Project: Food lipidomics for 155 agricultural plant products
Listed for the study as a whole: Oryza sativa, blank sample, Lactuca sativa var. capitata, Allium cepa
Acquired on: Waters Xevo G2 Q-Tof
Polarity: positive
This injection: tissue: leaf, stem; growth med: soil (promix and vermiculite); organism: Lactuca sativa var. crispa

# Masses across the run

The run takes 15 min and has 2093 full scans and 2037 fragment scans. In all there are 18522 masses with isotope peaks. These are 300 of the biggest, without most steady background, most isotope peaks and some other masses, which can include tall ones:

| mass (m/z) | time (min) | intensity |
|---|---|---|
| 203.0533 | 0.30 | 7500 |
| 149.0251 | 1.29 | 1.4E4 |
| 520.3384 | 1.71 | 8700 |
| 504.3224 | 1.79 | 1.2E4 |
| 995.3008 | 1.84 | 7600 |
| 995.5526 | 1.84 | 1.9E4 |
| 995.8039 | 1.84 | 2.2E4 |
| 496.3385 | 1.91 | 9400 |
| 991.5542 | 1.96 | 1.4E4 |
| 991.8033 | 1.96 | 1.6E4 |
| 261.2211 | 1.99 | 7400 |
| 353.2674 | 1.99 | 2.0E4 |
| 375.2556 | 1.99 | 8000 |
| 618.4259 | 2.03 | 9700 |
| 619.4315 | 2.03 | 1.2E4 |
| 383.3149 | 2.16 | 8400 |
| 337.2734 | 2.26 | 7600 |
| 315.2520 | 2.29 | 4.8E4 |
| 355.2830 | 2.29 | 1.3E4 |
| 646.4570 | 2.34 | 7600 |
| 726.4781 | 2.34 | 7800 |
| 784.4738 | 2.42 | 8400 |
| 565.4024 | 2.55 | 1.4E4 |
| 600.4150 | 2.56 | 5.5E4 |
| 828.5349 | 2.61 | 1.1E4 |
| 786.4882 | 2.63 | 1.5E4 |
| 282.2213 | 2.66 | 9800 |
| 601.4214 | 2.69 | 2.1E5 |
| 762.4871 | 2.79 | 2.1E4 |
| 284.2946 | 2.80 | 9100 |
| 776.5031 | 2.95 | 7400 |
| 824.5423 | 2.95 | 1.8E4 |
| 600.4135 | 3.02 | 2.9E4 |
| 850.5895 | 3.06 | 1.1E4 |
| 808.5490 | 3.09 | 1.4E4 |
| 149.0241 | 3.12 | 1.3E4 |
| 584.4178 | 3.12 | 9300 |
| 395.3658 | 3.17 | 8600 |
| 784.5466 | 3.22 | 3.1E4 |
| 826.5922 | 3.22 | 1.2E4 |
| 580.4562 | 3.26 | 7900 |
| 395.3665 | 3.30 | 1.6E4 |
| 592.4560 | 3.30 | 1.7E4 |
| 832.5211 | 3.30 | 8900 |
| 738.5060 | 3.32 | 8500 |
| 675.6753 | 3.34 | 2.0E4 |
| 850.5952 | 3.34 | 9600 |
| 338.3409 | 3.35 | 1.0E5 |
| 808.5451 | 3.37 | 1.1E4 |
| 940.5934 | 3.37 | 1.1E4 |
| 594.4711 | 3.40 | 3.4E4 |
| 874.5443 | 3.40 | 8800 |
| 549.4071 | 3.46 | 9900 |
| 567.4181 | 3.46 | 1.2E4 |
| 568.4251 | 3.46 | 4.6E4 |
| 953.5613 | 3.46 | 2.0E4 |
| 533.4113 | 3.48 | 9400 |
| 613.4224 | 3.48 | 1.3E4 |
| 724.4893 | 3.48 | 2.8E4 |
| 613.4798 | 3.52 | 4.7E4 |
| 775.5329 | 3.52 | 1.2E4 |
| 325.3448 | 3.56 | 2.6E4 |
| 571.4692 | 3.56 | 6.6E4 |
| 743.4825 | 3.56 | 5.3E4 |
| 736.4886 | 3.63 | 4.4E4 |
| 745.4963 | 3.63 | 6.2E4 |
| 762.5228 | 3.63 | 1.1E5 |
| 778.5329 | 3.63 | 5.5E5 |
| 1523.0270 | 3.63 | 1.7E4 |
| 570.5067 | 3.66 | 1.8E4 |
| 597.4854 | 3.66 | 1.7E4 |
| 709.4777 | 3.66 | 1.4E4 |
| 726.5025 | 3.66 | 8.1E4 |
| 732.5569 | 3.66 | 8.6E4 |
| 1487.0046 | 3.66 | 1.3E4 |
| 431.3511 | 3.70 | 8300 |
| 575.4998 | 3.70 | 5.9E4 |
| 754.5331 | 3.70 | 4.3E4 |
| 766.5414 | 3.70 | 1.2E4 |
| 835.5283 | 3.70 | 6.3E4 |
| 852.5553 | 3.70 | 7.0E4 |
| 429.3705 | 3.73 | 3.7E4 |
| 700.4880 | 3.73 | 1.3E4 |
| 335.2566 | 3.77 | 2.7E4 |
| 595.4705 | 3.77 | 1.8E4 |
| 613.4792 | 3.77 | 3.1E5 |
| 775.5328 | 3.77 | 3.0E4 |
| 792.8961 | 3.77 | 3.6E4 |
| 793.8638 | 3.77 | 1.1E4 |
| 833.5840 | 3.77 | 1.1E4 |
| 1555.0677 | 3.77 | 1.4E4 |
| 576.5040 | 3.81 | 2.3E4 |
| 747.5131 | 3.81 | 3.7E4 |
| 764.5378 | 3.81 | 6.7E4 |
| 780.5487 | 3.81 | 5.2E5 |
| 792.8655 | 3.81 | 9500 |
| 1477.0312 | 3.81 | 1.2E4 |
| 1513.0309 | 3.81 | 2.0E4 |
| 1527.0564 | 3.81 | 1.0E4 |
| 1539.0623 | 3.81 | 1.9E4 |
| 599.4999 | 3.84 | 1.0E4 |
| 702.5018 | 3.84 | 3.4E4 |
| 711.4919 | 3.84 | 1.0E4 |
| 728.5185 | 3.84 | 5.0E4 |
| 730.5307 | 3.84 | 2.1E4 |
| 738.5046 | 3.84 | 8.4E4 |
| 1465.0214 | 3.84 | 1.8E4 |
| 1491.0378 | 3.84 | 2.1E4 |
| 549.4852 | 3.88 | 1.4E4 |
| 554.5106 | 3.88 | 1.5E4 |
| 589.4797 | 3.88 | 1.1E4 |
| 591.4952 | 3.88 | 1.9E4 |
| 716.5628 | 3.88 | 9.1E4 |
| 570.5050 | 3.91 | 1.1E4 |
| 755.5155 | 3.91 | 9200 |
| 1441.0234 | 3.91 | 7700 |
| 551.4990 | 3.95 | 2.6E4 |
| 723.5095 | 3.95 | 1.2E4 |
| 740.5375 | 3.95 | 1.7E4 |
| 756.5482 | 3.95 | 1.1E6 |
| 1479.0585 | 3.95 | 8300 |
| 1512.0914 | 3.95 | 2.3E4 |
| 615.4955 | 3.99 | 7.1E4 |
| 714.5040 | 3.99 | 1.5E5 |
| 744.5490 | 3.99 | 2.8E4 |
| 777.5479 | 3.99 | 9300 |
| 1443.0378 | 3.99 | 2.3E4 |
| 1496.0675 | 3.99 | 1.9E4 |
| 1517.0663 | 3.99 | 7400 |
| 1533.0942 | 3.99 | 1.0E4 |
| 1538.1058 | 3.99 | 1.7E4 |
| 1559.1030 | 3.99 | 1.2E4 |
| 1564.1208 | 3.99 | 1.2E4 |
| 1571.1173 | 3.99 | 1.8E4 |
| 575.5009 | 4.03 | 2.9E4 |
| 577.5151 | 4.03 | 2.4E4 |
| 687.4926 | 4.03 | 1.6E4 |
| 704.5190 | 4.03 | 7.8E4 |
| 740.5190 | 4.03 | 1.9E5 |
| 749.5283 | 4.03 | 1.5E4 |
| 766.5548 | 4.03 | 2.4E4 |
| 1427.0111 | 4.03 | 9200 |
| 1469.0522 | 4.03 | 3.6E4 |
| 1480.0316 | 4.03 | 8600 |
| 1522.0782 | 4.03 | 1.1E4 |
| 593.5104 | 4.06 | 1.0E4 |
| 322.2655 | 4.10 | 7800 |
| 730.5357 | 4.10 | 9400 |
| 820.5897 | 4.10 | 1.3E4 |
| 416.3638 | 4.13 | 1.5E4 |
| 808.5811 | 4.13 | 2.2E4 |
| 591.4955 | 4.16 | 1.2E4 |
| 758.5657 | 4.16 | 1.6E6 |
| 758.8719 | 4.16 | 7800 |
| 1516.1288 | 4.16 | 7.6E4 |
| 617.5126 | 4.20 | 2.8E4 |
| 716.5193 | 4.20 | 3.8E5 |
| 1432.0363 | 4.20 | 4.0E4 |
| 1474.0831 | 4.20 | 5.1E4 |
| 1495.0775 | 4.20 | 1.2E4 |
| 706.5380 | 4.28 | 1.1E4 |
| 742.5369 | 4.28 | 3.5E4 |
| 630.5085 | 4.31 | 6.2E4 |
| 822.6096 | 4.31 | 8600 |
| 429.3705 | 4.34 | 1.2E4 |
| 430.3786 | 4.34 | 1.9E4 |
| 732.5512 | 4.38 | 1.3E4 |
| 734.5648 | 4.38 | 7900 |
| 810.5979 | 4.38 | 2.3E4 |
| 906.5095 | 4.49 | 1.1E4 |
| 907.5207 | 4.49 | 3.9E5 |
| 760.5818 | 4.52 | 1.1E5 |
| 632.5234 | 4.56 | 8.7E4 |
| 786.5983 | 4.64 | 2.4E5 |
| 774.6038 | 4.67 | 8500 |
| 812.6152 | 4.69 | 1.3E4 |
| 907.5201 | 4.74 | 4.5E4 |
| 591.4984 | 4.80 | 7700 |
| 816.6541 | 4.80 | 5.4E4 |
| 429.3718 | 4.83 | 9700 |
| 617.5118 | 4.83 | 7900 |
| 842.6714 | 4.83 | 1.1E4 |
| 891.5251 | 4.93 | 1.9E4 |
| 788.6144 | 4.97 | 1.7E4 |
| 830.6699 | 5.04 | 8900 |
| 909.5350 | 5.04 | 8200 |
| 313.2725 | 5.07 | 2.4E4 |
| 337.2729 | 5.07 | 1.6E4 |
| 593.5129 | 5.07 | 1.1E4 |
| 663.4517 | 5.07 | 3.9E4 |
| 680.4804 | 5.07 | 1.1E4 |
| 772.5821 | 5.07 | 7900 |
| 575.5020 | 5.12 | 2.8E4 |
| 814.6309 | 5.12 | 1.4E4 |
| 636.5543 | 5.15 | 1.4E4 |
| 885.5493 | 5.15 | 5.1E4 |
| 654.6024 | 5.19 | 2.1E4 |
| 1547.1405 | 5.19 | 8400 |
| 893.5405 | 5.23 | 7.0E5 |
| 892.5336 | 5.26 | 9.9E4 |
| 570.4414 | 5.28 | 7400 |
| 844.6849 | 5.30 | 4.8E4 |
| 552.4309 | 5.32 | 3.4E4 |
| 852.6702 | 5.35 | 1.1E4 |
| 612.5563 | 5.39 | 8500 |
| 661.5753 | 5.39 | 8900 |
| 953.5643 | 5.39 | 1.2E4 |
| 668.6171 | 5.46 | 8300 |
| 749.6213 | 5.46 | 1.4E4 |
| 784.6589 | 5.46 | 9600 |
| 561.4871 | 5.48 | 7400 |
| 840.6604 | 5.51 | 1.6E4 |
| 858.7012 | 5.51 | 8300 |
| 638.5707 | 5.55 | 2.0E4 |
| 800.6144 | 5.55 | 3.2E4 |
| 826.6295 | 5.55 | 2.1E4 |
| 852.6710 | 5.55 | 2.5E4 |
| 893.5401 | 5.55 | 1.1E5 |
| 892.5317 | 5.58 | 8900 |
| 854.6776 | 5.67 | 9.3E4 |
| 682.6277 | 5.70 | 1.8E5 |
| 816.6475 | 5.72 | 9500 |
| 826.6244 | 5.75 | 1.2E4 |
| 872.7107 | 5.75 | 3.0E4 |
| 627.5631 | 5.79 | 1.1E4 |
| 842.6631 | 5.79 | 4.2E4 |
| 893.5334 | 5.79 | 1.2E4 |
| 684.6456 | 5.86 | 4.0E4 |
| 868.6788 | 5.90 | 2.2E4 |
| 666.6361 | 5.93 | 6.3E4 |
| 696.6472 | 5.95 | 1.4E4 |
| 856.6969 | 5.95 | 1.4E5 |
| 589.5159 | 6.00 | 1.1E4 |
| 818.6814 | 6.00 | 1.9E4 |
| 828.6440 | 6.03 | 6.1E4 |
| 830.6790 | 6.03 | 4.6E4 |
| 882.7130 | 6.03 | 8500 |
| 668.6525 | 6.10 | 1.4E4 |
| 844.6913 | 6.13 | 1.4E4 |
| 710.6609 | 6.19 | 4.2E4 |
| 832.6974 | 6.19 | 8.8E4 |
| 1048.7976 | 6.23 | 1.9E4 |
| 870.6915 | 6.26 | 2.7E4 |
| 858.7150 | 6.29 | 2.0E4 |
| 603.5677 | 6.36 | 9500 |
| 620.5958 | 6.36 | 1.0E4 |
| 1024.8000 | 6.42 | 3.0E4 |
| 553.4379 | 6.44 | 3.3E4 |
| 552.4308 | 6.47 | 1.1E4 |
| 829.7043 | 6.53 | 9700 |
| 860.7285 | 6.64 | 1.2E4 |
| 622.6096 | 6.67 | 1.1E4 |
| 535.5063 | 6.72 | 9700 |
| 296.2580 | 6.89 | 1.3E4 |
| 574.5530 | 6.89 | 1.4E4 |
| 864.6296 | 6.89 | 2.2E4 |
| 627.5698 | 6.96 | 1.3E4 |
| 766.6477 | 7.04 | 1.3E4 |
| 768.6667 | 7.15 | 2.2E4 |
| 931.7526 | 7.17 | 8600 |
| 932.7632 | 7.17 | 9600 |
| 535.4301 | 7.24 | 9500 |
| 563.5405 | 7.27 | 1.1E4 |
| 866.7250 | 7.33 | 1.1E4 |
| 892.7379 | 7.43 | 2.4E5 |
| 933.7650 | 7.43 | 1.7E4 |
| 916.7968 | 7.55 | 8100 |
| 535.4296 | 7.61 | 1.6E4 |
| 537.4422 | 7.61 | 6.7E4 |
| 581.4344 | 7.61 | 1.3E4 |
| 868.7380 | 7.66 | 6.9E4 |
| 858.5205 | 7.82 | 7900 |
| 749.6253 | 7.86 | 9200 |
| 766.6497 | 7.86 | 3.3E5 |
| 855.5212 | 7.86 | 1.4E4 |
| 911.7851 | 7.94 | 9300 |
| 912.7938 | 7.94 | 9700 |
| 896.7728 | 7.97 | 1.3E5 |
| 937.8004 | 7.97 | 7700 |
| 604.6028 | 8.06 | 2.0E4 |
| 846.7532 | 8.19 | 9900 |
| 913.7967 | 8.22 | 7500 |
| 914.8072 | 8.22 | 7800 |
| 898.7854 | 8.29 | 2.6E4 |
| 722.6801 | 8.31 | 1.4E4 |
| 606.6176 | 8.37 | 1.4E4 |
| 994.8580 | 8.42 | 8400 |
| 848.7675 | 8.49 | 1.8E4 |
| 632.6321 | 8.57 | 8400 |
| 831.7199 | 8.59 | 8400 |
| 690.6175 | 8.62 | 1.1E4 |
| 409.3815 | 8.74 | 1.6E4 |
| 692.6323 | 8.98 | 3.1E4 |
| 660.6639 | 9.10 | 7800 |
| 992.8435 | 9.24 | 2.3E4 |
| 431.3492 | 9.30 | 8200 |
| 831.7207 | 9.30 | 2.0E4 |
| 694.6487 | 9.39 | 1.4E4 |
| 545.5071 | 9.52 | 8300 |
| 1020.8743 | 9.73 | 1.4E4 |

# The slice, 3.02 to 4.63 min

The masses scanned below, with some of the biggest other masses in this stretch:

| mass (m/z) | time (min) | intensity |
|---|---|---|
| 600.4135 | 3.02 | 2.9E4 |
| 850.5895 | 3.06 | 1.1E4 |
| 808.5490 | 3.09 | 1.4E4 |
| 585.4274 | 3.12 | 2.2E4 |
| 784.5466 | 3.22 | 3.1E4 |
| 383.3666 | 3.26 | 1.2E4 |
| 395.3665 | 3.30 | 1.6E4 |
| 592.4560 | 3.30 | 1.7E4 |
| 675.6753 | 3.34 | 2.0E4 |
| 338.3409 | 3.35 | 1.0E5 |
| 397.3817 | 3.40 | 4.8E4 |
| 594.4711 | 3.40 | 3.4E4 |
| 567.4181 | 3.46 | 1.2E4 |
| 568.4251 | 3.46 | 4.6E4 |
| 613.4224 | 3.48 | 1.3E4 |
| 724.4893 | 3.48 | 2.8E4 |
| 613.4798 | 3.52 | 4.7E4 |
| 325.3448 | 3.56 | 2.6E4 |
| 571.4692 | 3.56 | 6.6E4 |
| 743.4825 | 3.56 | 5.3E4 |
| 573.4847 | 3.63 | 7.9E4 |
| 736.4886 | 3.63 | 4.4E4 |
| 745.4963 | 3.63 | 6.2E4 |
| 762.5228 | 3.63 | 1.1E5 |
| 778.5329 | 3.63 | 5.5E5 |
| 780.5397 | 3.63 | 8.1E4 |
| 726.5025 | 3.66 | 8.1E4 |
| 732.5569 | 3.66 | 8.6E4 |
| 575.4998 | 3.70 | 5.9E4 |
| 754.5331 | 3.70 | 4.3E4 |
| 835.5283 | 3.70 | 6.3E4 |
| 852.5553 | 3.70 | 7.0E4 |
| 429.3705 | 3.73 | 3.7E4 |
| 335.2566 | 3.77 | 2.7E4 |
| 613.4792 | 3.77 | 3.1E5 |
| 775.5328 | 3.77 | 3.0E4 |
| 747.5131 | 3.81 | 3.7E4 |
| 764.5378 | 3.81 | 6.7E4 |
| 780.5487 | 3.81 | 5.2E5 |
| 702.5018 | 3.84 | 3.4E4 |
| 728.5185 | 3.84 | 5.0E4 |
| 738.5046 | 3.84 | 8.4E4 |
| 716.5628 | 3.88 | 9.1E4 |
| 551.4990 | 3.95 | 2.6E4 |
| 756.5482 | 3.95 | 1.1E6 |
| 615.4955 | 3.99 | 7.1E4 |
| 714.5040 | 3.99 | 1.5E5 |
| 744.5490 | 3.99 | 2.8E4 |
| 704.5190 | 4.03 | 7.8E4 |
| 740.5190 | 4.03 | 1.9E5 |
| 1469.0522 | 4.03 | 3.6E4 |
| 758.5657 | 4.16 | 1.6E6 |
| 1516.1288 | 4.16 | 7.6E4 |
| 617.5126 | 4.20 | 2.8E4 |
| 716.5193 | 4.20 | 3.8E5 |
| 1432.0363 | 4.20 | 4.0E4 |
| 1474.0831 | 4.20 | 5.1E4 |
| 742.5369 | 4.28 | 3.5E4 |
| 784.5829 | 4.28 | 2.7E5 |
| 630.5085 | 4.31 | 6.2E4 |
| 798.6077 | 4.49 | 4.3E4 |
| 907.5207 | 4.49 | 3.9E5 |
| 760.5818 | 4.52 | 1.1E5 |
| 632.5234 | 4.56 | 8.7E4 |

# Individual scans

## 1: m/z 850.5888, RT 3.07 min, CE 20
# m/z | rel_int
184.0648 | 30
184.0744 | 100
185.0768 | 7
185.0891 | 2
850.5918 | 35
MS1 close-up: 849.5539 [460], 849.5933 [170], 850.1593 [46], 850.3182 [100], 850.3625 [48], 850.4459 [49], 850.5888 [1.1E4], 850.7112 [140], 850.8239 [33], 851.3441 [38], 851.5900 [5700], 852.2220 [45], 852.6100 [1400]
Likely the lipid PC 40:6;O (C48H84NO9P, [M+H]+). This scan alone may not settle the call.

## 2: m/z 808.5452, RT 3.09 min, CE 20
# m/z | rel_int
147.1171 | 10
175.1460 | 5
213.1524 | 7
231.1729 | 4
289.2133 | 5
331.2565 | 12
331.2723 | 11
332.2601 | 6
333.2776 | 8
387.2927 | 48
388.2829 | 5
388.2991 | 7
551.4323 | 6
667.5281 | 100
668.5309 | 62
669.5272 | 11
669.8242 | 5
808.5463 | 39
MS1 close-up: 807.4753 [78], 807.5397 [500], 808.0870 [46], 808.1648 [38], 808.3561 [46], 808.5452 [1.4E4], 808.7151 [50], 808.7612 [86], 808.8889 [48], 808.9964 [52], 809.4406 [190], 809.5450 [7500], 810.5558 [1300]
Tentative composition C45H79NO9P+. This scan alone may not settle the call.
Peak assignments:
  147.1171 = C11H15+
  231.1729 = C16H23O+
  289.2133 = C19H29O2+
  333.2776 = C22H37O2+
  388.2829 = C24H38NO3+
  808.5463 = C45H79NO9P+ precursor

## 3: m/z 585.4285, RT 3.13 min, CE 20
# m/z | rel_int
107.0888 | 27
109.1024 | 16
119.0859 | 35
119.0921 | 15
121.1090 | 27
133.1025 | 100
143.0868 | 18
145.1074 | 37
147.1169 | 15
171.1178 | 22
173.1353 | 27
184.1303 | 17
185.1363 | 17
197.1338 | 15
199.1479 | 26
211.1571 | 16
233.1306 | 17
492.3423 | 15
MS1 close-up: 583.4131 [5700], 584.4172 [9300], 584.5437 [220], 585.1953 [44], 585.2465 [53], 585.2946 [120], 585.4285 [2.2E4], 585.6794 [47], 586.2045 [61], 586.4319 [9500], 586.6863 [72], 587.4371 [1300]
Tentative composition C40H57O3+. Much of the strong signal is not assigned to this ion.

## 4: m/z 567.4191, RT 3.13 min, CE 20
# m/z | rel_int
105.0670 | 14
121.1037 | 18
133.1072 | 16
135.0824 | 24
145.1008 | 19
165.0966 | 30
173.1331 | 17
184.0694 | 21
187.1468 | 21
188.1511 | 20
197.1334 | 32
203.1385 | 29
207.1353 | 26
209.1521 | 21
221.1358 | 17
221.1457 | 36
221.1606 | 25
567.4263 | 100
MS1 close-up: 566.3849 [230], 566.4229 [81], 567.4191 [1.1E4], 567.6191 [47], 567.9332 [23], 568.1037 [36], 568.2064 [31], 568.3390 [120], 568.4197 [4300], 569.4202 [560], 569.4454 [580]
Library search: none. No formula scored well. Low-mass fragments fit 173.1331 C13H17+.

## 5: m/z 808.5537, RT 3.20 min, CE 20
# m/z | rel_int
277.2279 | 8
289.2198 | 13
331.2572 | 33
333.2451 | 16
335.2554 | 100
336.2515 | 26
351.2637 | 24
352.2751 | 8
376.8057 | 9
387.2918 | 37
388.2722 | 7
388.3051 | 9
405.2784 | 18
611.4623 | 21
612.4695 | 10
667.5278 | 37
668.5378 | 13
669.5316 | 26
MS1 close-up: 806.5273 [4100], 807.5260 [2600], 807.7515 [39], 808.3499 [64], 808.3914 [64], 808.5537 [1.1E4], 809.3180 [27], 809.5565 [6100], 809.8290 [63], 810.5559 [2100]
Likely the lipid PE 40:6;O (C45H78NO9P, [M+H]+). This scan alone may not settle the call.
Peak assignments:
  335.2554 = C21H35O3+
  336.2515 = C20H34NO3+
  351.2637 = C18H40O4P+
  388.2722 = C20H38NO6+
  388.3051 = C21H42NO5+
  668.5378 = C39H75NO5P+

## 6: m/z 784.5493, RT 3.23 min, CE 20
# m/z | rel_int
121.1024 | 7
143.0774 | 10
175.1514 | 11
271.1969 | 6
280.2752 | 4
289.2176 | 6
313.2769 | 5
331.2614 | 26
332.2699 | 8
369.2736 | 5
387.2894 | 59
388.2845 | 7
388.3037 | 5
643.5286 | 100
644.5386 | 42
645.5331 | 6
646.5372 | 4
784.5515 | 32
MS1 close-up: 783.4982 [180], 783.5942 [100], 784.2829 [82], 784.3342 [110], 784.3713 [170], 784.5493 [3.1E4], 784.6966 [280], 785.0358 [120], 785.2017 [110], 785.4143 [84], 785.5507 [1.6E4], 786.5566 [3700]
Ion C43H79NO9P+, likely [M+H]+ of C43H78NO9P; structure open.
Peak assignments:
  289.2176 = C19H29O2+
  331.2614 = C22H35O2+
  387.2894 = C25H39O3+
  388.2845 = C24H38NO3+
  643.5286 = C41H71O5+
  644.5386 = C37H75NO5P+
  784.5515 = C43H79NO9P+ precursor

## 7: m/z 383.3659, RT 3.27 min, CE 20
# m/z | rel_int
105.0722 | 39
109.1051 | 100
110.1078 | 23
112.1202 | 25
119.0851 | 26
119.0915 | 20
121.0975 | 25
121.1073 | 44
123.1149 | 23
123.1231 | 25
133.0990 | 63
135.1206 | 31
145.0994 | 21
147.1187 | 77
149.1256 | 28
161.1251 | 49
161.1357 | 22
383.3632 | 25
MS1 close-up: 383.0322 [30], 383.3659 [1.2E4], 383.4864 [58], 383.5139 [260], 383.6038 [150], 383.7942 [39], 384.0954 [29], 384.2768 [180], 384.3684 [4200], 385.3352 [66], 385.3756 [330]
Tentative composition C28H47+. Much of the strong signal is not assigned to this ion.

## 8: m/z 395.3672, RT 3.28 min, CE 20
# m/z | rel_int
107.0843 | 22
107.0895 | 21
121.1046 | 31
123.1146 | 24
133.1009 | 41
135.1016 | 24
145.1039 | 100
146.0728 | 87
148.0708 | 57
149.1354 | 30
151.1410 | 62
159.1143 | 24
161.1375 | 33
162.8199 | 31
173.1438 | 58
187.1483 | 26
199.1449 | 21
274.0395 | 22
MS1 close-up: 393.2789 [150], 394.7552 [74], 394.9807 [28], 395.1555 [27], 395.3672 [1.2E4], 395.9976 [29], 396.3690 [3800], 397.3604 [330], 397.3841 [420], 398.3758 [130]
Composition C29H47+; not identified further. This scan alone may not settle the call. Much of the strong signal is not assigned to this ion.

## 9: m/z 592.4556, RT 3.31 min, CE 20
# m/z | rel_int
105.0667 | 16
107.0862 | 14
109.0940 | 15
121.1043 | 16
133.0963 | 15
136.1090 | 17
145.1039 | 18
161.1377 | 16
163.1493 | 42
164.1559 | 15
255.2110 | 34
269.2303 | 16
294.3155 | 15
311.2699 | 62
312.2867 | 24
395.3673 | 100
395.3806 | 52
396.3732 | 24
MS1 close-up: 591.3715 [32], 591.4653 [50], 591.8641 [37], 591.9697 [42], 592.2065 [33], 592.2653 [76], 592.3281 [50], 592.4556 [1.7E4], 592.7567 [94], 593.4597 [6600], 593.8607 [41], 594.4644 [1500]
Tentative composition C35H62NO6+.

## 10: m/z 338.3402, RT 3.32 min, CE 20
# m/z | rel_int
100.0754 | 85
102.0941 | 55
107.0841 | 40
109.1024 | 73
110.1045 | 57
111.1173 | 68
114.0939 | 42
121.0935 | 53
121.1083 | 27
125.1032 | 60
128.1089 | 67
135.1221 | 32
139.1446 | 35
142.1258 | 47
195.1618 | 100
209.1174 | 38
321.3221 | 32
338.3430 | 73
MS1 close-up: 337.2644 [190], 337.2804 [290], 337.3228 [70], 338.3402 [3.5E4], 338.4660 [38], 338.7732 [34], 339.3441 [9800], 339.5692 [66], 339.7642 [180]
Composition C22H44NO+; not identified further. This scan alone may not settle the call. Much of the strong signal is not assigned to this ion.

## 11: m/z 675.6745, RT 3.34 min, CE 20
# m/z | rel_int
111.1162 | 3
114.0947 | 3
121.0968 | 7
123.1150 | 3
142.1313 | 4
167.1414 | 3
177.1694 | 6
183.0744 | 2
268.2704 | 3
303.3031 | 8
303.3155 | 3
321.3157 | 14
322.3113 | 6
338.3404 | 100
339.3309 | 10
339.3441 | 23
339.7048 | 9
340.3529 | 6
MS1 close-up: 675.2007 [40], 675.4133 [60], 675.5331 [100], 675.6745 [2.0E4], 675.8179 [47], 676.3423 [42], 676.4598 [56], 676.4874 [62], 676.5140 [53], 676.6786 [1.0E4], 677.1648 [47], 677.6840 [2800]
A weak lead: FA 22:1 amide, C22H43NO, [2M+H]+. This ion alone may not settle the call.
Peak assignments:
  321.3157 = C22H41O+
  322.3113 = C21H40NO+
  338.3404 = C22H44NO+

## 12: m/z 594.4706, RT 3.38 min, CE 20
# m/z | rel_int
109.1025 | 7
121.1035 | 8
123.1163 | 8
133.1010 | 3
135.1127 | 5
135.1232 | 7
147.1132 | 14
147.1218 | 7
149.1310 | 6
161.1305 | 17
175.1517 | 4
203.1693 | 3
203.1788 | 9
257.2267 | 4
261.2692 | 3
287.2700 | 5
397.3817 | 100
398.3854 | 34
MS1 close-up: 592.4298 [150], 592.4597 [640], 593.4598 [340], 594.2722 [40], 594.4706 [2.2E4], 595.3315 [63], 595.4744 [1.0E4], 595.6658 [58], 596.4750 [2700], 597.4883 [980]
[M+NH4]+ of C35H60O6; probably Daucosterol, CCC(CCC(C)C1CCC2C3CC=C4CC(OC5OC(CO)C(O)C(O)C5O)CCC4(C)C3CCC12C)C(C)C or a near isomer. Likely class: Steroids and steroid derivatives. This scan alone may not settle the call.
Peak assignments:
  109.1025 = C8H13+
  123.1163 = C9H15+
  149.1310 = C11H17+
  203.1788 = C15H23+
  257.2267 = C19H29+
  397.3817 = C29H49+
Structure candidates for C35H60O6 [M+NH4]+, most likely first:
  Daucosterol, CCC(CCC(C)C1CCC2C3CC=C4CC(OC5OC(CO)C(O)C(O)C5O)CCC4(C)C3CCC12C)C(C)C, p=0.23
  CCC(CCC(C)C1CCC2C3CC=C4CC(OC5OC(O)C(O)C(O)C5CO)CCC4(C)C3CCC12C)C(C)C, p=0.05
  other, p=0.72

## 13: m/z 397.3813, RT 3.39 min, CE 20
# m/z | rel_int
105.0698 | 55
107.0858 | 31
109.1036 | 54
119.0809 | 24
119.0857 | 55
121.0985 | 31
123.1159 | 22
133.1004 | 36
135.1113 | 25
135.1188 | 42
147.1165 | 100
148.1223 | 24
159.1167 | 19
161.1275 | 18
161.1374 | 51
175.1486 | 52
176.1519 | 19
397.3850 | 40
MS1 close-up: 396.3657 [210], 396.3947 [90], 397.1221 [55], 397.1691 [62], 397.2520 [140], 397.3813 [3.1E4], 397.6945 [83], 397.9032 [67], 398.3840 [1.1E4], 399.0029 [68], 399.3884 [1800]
Elutes with scan 12, which has this ion among its fragments, so it may be a piece formed before the scan. Going by this scan only: Tentative composition C29H49+. Possibly formed in the source.
Peak assignments:
  105.0698 = C8H9+
  107.0858 = C8H11+
  119.0857 = C9H11+
  123.1159 = C9H15+
  133.1004 = C10H13+
  147.1165 = C11H15+
  159.1167 = C12H15+
  175.1486 = C13H19+
  397.3850 = C29H49+ precursor

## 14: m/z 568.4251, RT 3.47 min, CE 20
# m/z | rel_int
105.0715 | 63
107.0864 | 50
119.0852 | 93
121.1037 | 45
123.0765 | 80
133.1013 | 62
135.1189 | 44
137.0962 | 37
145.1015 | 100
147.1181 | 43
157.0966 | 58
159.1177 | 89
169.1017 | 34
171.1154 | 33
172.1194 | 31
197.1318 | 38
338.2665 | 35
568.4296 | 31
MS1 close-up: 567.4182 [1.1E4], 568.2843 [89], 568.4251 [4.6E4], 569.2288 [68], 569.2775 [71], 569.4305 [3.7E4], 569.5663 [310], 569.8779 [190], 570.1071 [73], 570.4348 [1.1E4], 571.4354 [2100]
Tentative composition C40H55O2+. The selected precursor is its M+1 isotope peak.

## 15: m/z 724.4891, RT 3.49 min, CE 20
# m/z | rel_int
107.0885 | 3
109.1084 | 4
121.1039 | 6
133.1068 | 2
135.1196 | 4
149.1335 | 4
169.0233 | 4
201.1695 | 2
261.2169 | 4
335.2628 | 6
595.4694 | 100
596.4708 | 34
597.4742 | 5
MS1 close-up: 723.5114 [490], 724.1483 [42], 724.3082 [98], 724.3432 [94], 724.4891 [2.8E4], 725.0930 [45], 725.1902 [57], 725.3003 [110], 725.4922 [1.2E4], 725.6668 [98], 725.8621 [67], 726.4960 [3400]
Composition C40H71NO8P+; not identified further.

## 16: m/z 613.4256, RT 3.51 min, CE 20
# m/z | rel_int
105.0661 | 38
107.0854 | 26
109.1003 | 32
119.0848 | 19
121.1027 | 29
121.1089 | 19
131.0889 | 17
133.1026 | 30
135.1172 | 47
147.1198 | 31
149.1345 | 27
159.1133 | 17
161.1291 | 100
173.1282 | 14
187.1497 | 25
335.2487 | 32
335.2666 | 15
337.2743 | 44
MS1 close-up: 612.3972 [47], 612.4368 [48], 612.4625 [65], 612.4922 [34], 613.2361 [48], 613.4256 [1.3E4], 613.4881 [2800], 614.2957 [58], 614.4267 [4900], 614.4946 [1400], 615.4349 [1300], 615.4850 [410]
Tentative composition C41H57O4+. This scan alone may not settle the call.

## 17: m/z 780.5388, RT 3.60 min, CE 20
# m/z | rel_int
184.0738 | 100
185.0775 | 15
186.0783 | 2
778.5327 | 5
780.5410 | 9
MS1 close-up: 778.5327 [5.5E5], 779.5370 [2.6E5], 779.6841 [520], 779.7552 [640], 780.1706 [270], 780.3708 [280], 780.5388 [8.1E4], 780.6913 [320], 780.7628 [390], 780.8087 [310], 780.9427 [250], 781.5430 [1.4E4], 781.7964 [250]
Likely the lipid PC 36:6 (C44H76NO8P, [M+H]+). The selected precursor is its M+2 isotope peak.

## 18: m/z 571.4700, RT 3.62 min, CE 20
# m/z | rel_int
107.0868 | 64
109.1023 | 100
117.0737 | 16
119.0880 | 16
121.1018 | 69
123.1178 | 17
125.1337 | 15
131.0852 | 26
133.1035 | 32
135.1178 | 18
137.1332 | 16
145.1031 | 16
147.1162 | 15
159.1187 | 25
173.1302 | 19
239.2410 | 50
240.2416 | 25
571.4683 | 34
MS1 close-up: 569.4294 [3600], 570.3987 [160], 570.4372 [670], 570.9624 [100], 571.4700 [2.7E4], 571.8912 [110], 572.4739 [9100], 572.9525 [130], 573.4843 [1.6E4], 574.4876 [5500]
Tentative composition C37H63O4+. This scan alone may not settle the call.
Peak assignments:
  107.0868 = C8H11+
  109.1023 = C8H13+
  123.1178 = C9H15+
  125.1337 = C9H17+
  131.0852 = C10H11+
  135.1178 = C10H15+
  137.1332 = C10H17+
  147.1162 = C11H15+
  571.4683 = C37H63O4+ precursor

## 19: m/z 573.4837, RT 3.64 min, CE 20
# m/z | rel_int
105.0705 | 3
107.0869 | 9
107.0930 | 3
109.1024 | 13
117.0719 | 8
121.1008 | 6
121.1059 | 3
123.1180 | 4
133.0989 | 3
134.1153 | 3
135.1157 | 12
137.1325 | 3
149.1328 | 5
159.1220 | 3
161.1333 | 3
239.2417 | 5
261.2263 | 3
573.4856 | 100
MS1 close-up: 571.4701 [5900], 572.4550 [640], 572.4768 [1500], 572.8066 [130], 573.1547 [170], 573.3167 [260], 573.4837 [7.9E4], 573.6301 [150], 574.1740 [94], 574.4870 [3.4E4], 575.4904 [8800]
Tentative composition C37H65O4+. This scan alone may not settle the call.
Peak assignments:
  105.0705 = C8H9+
  107.0869 = C8H11+
  109.1024 = C8H13+
  123.1180 = C9H15+
  135.1157 = C10H15+
  137.1325 = C10H17+
  149.1328 = C11H17+
  161.1333 = C12H17+
  573.4856 = C37H65O4+ precursor

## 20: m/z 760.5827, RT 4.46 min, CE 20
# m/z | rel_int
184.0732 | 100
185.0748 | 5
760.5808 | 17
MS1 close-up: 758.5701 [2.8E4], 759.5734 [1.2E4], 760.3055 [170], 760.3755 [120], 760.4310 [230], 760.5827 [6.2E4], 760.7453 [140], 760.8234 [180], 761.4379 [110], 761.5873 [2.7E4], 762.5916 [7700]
Ion C42H83NO8P+, likely [M+H]+ of C42H82NO8P; structure open.
Peak assignments:
  184.0732 = C5H15NO4P+
  760.5808 = C42H83NO8P+ precursor

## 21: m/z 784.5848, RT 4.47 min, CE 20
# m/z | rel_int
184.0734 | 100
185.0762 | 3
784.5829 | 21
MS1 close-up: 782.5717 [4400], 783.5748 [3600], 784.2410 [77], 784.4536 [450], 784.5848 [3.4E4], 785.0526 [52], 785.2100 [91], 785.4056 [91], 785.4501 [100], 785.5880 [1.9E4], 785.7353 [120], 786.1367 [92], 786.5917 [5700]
Ion C44H83NO8P+, likely [M+H]+ of C44H82NO8P; structure open. Likely class: Glycerophospholipids.
Peak assignments:
  184.0734 = C5H15NO4P+
  784.5829 = C44H83NO8P+ precursor

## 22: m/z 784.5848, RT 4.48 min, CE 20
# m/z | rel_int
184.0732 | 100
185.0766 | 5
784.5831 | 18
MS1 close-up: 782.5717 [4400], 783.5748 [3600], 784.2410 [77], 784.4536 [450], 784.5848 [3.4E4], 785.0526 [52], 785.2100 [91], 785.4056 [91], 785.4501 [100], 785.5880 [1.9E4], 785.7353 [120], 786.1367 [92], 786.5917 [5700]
Ion C44H83NO8P+, likely [M+H]+ of C44H82NO8P; structure open. Likely class: Glycerophospholipids.
Peak assignments:
  184.0732 = C5H15NO4P+
  784.5831 = C44H83NO8P+ precursor

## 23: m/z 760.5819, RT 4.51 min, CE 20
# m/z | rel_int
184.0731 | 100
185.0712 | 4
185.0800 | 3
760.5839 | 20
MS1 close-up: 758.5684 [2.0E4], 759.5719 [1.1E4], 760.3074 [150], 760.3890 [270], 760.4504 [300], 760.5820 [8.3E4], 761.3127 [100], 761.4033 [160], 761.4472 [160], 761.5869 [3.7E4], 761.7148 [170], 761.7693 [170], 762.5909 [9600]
Likely the lipid PC 34:1 (C42H82NO8P, [M+H]+).
Peak assignments:
  184.0731 = C5H15NO4P+
  760.5839 = C42H83NO8P+ precursor

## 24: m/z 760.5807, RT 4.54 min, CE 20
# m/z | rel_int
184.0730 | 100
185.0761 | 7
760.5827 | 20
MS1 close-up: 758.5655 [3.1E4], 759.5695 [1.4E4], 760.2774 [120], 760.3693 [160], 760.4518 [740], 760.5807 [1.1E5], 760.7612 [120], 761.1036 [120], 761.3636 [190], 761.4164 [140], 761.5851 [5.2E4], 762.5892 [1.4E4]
Ion C42H83NO8P+, likely [M+H]+ of C42H82NO8P; structure open.
Peak assignments:
  184.0730 = C5H15NO4P+
  760.5827 = C42H83NO8P+ precursor

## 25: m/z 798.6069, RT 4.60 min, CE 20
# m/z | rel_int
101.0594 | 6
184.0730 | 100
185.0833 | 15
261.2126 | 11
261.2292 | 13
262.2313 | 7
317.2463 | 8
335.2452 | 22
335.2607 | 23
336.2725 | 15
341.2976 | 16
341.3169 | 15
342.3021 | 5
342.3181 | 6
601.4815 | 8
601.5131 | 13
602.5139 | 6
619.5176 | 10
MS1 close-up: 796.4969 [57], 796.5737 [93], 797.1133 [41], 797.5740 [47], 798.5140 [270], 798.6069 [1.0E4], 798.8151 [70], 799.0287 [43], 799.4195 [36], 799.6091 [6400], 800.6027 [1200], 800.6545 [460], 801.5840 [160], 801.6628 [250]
Ion C45H85NO8P+, likely [M+H]+ of C45H84NO8P; structure open. This scan alone may not settle the call.
Peak assignments:
  101.0594 = C5H9O2+
  184.0730 = C5H15NO4P+
  317.2463 = C21H33O2+
  336.2725 = C17H38NO5+
  341.3169 = C25H41+
  601.4815 = C38H65O5+

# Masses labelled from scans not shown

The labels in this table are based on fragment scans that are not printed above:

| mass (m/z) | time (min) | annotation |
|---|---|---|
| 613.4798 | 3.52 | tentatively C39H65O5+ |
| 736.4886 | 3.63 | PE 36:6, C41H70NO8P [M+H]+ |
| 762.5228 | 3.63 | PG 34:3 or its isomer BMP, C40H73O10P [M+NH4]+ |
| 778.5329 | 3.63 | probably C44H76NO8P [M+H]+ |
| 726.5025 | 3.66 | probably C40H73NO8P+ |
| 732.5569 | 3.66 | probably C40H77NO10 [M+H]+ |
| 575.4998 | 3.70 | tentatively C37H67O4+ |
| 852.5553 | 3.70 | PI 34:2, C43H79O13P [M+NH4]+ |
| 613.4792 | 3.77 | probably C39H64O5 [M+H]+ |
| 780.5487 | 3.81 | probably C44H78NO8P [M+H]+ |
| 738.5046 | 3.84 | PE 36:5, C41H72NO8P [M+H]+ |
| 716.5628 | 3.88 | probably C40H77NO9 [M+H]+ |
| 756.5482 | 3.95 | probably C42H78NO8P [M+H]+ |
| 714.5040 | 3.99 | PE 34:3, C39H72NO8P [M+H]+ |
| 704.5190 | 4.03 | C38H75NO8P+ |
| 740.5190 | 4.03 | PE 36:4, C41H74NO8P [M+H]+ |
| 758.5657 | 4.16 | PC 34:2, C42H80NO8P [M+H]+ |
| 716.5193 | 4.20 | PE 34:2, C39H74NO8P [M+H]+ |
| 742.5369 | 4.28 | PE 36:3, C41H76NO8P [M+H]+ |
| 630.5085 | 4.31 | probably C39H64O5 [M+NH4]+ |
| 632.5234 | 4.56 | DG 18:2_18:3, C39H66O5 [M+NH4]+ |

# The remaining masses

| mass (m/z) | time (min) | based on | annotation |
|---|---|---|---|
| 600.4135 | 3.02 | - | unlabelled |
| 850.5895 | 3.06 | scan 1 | likely PC 40:6;O, C48H84NO9P [M+H]+ |
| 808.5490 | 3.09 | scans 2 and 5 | likely PE 40:6;O, C45H78NO9P [M+H]+ |
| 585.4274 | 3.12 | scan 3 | tentatively C40H57O3+ (the spectrum may be mixed) |
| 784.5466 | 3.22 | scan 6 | probably C43H78NO9P [M+H]+ |
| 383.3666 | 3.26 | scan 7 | tentatively C28H47+ (the spectrum may be mixed) |
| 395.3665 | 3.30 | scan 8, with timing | C29H47+, probably an in-source fragment of the molecule that gives 592.4560 (tentatively C35H62NO6+) |
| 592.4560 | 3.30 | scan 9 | tentatively C35H62NO6+ |
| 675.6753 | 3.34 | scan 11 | tentatively FA 22:1 amide, C22H43NO [2M+H]+, usually a lab contaminant |
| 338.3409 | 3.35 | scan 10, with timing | probably [M+H]+ of the molecule that gives 675.6753 (tentatively FA 22:1 amide), usually a lab contaminant |
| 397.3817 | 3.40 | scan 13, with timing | C29H49+, probably an in-source fragment of the molecule that gives 594.4711 (likely Daucosterol or an isomer) |
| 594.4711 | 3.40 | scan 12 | likely Daucosterol or an isomer, C35H60O6 [M+NH4]+ |
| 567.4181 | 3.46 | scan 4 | unlabelled |
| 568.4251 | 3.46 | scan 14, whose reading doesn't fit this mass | unlabelled |
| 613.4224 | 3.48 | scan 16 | tentatively C41H57O4+ |
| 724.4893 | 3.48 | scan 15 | probably C40H71NO8P+ |
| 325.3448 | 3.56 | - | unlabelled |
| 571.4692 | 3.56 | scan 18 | tentatively C37H63O4+ |
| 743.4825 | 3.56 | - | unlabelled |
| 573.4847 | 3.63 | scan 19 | tentatively C37H65O4+ |
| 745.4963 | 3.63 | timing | probably [M+H]+ of the molecule that gives 762.5228 (PG 34:3 or its isomer BMP) |
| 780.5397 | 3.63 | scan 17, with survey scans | probably an isotope peak of 778.5329 |
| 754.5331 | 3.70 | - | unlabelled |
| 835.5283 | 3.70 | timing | probably [M+H]+ of the molecule that gives 852.5553 (PI 34:2) |
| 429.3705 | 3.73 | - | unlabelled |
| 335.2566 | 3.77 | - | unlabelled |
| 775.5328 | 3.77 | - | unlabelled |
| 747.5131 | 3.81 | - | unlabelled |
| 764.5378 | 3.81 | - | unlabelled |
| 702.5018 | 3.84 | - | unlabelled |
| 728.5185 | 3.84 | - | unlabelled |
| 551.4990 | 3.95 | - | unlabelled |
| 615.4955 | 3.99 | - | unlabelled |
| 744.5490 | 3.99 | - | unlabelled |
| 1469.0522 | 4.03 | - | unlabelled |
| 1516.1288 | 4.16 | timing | probably [2M+H]+ of the molecule that gives 758.5657 (PC 34:2) |
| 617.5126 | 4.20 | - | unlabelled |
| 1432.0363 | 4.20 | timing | probably [2M+H]+ of the molecule that gives 716.5193 (PE 34:2) |
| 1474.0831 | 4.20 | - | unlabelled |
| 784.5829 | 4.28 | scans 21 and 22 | probably C44H82NO8P [M+H]+ |
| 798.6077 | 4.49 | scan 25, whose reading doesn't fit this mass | unlabelled |
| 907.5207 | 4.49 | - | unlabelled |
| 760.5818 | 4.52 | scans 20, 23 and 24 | likely PC 34:1, C42H82NO8P [M+H]+ |

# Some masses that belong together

- At 3.34 min, 2 masses probably come from one molecule, tentatively FA 22:1 amide (C22H43NO), usually a lab contaminant: 675.6753 [2M+H]+ and 338.3409 [M+H]+.
- At 3.40 min, 2 masses probably come from one molecule, likely Daucosterol or an isomer (C35H60O6): 594.4711 [M+NH4]+ and 397.3817 fragment.
- At 3.63 min, 2 masses probably come from one molecule, PG 34:3 or its isomer BMP (C40H73O10P): 762.5228 [M+NH4]+ and 745.4963 [M+H]+.
- At 3.70 min, 2 masses probably come from one molecule, PI 34:2 (C43H79O13P): 852.5553 [M+NH4]+ and 835.5283 [M+H]+.
- At 4.16 min, 2 masses probably come from one molecule, PC 34:2 (C42H80NO8P): 758.5657 [M+H]+ and 1516.1288 [2M+H]+.
- At 4.20 min, 2 masses probably come from one molecule, PE 34:2 (C39H74NO8P): 716.5193 [M+H]+ and 1432.0363 [2M+H]+.